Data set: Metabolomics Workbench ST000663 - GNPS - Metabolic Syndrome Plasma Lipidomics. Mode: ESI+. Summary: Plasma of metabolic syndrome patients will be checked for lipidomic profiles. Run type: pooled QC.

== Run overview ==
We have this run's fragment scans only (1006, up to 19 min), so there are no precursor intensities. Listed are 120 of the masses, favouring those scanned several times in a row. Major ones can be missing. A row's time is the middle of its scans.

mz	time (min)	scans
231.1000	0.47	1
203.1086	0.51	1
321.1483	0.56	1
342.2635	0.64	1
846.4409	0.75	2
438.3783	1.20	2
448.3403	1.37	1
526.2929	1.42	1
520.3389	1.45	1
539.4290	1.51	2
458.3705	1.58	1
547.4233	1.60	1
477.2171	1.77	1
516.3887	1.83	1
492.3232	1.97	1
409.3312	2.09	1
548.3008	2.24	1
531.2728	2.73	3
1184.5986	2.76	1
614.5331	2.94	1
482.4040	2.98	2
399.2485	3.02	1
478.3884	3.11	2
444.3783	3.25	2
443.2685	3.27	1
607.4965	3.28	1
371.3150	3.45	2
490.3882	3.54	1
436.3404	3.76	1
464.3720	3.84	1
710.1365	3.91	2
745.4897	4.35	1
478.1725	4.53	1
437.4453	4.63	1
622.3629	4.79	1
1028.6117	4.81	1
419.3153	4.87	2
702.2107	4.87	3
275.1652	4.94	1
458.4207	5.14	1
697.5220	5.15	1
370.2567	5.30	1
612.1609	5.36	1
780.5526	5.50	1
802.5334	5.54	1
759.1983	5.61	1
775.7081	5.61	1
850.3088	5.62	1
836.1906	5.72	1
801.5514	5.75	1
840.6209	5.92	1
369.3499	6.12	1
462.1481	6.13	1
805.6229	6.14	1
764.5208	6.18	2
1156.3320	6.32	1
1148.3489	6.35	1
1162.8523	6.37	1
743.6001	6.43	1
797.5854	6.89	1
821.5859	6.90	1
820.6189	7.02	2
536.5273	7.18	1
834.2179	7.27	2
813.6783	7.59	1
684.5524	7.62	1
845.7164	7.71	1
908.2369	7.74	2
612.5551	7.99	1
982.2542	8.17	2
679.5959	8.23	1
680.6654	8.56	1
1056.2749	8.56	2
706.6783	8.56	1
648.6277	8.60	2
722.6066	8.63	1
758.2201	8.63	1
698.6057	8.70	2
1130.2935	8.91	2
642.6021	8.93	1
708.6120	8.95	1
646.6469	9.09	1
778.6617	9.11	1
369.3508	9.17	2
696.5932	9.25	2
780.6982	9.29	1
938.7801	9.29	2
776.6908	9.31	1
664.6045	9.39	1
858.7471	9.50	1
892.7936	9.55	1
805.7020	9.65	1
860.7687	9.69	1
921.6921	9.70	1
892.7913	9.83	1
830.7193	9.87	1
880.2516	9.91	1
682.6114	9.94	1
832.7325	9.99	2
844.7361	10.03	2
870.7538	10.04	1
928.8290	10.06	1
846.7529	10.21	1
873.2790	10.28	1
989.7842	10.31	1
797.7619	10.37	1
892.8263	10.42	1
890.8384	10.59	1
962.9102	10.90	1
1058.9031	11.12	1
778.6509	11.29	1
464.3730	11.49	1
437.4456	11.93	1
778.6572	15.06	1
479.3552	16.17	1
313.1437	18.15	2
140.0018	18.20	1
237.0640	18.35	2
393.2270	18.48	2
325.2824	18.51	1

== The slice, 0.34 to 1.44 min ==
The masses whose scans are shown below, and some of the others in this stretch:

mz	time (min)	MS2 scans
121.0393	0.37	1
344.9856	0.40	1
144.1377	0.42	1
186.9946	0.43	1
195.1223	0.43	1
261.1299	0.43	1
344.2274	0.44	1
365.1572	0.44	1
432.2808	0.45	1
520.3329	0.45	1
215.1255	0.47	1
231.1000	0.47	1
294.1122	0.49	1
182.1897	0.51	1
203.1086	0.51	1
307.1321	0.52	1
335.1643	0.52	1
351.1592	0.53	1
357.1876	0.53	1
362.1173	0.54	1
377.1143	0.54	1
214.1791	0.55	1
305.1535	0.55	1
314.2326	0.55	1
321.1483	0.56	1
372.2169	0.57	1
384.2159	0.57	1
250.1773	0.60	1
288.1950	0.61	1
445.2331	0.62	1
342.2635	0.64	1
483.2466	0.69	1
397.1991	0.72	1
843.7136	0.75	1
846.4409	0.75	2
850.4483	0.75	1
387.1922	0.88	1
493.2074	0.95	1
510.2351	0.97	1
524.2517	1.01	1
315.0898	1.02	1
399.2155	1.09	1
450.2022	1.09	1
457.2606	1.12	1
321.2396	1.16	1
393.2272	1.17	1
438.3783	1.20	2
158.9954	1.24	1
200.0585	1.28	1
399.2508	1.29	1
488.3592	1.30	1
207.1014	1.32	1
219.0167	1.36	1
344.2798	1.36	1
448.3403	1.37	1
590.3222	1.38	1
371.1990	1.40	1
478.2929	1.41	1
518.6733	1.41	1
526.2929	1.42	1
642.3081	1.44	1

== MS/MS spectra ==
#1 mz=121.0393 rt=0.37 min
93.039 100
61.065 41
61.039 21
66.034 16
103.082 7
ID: Small ions: 66.034 C4H4N+.

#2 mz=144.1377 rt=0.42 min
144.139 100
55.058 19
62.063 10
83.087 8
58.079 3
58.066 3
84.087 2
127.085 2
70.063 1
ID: The ion is C8H18NO+. This scan alone may not settle the call.

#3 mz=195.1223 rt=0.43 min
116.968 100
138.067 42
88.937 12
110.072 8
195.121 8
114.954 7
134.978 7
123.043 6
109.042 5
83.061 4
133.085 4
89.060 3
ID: Likely inorganic or metal-containing ion.

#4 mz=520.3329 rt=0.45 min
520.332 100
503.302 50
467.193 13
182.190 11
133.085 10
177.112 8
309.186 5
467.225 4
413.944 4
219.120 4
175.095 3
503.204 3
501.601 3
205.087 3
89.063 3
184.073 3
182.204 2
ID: The ion is C22H50NO12+. This scan alone may not settle the call.

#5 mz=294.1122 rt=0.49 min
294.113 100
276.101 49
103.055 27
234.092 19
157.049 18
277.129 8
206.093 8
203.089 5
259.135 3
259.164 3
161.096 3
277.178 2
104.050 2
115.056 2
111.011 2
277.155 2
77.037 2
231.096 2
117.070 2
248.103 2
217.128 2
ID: Best structure, with high confidence: oxaprozin, O=C(O)CCc1nc(-c2ccccc2)c(-c2ccccc2)o1 (C18H15NO3, [M+H]+). Class: Azoles.
Possible structures for C18H15NO3 [M+H]+ (probability):
  oxaprozin, O=C(O)CCc1nc(-c2ccccc2)c(-c2ccccc2)o1: 98%
  other: 2%
Assigned peaks:
  103.055 C8H7+
  104.050 C7H6N+
  234.092 C16H12NO+ (C2H4O2 lost)
  276.101 C18H14NO2+ (H2O lost)
  294.113 C18H16NO3+ precursor

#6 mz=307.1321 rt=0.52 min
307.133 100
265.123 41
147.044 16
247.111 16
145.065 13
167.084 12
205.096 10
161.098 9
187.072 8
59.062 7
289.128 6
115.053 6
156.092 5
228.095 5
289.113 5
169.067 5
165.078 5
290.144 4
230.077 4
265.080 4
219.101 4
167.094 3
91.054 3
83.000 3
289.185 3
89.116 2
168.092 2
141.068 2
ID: The ion is C20H19O3+.
Assigned peaks:
  91.054 C7H7+
  115.053 C9H7+
  145.065 C10H9O+
  147.044 C9H7O2+
  219.101 C13H15O3+ (C7H4 lost)
  247.111 C18H15O+ (C2H4O2 lost)
  265.123 C18H17O2+ (C2H2O lost)
  307.133 C20H19O3+ precursor

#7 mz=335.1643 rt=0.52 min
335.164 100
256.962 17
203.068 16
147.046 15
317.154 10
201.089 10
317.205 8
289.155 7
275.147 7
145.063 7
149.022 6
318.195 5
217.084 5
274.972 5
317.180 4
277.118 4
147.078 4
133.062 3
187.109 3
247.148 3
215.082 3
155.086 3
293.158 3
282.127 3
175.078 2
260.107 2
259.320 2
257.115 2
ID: Losses from the precursor: H2O to 317.154. Small ions: 155.086 C12H11+.

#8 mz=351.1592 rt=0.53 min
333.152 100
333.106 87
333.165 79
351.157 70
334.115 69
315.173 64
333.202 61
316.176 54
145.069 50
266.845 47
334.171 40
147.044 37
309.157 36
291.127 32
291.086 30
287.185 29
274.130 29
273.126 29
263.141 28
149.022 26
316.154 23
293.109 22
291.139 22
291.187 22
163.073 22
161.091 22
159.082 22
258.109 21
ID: Losses from the precursor: C2H4O2 to 291.139. Small ions: 161.091 C6H13N2O3+.

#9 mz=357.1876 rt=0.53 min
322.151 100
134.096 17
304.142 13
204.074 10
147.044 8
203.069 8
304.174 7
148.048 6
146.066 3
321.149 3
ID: Losses from the precursor: H2O + NH3 to 322.151. Small ions: 134.096 C9H12N+.

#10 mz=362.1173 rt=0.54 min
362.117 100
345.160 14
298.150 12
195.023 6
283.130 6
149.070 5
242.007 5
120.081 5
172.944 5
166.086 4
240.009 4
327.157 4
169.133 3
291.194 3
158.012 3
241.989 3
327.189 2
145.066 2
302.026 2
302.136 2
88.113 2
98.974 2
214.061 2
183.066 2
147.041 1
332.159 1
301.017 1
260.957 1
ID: Ion formula probably C17H20N3O4S+. This scan alone may not settle the call.

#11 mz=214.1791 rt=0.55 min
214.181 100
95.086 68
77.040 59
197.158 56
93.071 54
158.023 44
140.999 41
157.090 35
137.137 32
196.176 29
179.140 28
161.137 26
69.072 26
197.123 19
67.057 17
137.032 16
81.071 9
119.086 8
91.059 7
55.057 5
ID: Ion formula probably C12H24NO2+.

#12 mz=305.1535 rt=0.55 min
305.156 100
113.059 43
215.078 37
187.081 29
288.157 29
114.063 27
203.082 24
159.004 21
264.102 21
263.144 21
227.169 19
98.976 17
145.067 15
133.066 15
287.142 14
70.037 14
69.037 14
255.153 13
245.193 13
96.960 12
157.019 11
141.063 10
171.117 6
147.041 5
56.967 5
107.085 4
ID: Losses from the precursor: H2O to 287.142, C2H2O to 263.144. Small ions: 171.117 C13H15+, 107.085 C8H11+.

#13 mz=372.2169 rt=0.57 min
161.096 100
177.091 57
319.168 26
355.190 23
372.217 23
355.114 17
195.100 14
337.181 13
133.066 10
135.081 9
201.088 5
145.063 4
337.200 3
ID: Tentative formulas, best first: C22H30NO4+ 0.85. Top candidate: [M+NH4]+ of C22H26O4. Under C22H30NO4+: peaks explained: 355.190 C22H27O4+, 337.181 C22H25O3+, 319.168 C22H23O2+, 195.100 C11H15O3+, 177.091 C11H13O2+, 161.096 C11H13O+, 135.081 C9H11O+. Losses from the precursor: NH3 to 355.190, H2O + NH3 to 337.181.

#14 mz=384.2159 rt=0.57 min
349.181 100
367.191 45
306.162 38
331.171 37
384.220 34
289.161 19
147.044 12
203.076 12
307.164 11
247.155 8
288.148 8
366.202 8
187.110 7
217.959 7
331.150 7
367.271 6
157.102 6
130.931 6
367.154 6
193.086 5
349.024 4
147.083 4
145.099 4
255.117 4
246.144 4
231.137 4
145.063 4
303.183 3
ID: Ion formula probably C23H30NO4+.
Assigned peaks:
  147.044 C9H7O2+
  157.102 C12H13+
  193.086 C11H13O3+
  306.162 C21H22O2+•
  331.171 C23H23O2+ (2 H2O + NH3 lost)
  349.181 C23H25O3+ (H2O + NH3 lost)
  367.191 C23H27O4+ (NH3 lost)
  384.220 C23H30NO4+ precursor

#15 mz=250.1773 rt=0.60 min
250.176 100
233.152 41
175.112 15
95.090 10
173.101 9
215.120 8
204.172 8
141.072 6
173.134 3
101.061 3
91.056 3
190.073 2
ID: C13H25NNaO2+; most likely C13H25NO2 as [M+Na]+. No structure assigned. Class: Fatty Acyls. Another ion of the same compound would help confirm this.
Assigned peaks:
  204.172 C12H23NNa+ (CH2O2 lost)
  233.152 C13H22NaO2+ (NH3 lost)
  250.176 C13H25NNaO2+ precursor

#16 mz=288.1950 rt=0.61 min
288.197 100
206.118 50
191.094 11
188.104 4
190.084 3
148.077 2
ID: Ion formula probably C18H26NO2+.
Assigned peaks:
  191.094 C11H13NO2+•
  206.118 C12H16NO2+ (C6H10 lost)
  288.197 C18H26NO2+ precursor

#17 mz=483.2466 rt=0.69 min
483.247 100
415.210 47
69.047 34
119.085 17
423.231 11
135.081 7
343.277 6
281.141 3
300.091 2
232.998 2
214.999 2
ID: Small ions: 135.081 C9H11O+, 119.085 C9H11+.

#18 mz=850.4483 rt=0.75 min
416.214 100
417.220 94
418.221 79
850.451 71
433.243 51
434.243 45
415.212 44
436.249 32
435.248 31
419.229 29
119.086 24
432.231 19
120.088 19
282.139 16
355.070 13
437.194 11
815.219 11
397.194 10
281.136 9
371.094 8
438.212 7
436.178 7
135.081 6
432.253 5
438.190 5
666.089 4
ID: Small ions: 135.081 C9H11O+, 119.086 C9H11+.

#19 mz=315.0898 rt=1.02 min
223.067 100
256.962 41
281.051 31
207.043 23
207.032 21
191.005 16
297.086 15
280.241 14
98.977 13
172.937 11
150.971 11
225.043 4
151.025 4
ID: Likely siloxane background ion. This scan alone may not settle the call.

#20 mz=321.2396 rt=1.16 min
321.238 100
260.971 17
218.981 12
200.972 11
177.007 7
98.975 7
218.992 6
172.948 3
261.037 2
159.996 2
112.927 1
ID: The ion is C18H34NaO3+. Another ion of the same compound would help confirm this.

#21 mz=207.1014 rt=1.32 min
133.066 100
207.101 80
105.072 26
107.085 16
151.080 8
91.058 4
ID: The ion is C12H15O3+.
Assigned peaks:
  107.085 C8H11+
  133.066 C9H9O+ (C3H6O2 lost)
  207.101 C12H15O3+ precursor

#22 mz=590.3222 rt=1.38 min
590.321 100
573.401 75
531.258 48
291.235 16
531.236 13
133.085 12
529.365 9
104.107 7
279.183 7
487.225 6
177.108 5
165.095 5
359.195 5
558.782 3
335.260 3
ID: Ion formula probably C30H50NNaO7P+. This scan alone may not settle the call.

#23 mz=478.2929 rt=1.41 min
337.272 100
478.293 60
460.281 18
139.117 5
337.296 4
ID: Probably LPE 18:2, C23H44NO7P, as [M+H]+.
Assigned peaks:
  337.272 C21H37O3+
  460.281 C23H43NO6P+ (H2O lost)
  478.293 C23H45NO7P+ precursor

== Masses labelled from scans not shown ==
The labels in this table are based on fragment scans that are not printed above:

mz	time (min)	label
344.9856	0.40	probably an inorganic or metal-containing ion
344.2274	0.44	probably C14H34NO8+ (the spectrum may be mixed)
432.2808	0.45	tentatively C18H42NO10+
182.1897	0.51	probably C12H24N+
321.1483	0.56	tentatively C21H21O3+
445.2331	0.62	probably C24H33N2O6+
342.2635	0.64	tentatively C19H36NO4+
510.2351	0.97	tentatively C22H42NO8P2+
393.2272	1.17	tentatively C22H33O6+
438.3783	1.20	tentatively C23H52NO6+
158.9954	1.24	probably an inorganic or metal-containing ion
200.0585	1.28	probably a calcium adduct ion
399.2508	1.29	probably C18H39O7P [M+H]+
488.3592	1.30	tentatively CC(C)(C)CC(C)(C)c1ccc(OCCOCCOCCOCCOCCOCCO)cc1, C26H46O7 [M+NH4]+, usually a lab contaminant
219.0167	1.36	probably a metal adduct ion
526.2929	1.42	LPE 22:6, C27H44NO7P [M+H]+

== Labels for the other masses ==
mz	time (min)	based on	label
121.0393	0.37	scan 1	unknown
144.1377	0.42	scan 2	probably C8H18NO+
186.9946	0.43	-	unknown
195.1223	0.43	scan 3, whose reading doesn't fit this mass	unknown
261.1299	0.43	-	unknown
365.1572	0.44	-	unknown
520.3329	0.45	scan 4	probably C22H50NO12+
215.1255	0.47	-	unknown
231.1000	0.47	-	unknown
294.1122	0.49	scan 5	oxaprozin, C18H15NO3 [M+H]+
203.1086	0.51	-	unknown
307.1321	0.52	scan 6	C20H19O3+
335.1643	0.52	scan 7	unknown
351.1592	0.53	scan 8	unknown
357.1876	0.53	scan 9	unknown
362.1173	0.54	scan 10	tentatively C17H20N3O4S+
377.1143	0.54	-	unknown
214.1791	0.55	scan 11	tentatively C12H24NO2+
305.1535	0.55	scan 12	unknown
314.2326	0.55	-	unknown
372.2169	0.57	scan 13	unknown
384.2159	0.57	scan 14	tentatively C23H30NO4+
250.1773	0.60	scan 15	probably C13H25NO2 [M+Na]+
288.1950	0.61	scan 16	tentatively C18H26NO2+
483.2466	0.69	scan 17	unknown
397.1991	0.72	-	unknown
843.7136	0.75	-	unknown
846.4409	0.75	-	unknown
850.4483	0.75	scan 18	unknown
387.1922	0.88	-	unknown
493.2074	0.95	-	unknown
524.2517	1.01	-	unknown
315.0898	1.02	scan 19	probably a siloxane background ion
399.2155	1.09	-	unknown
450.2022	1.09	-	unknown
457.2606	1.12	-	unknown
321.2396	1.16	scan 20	probably C18H34NaO3+
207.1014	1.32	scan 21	C12H15O3+
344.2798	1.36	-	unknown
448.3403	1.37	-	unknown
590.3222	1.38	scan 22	tentatively C30H50NNaO7P+
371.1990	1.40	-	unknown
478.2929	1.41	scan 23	likely LPE 18:2, C23H44NO7P [M+H]+
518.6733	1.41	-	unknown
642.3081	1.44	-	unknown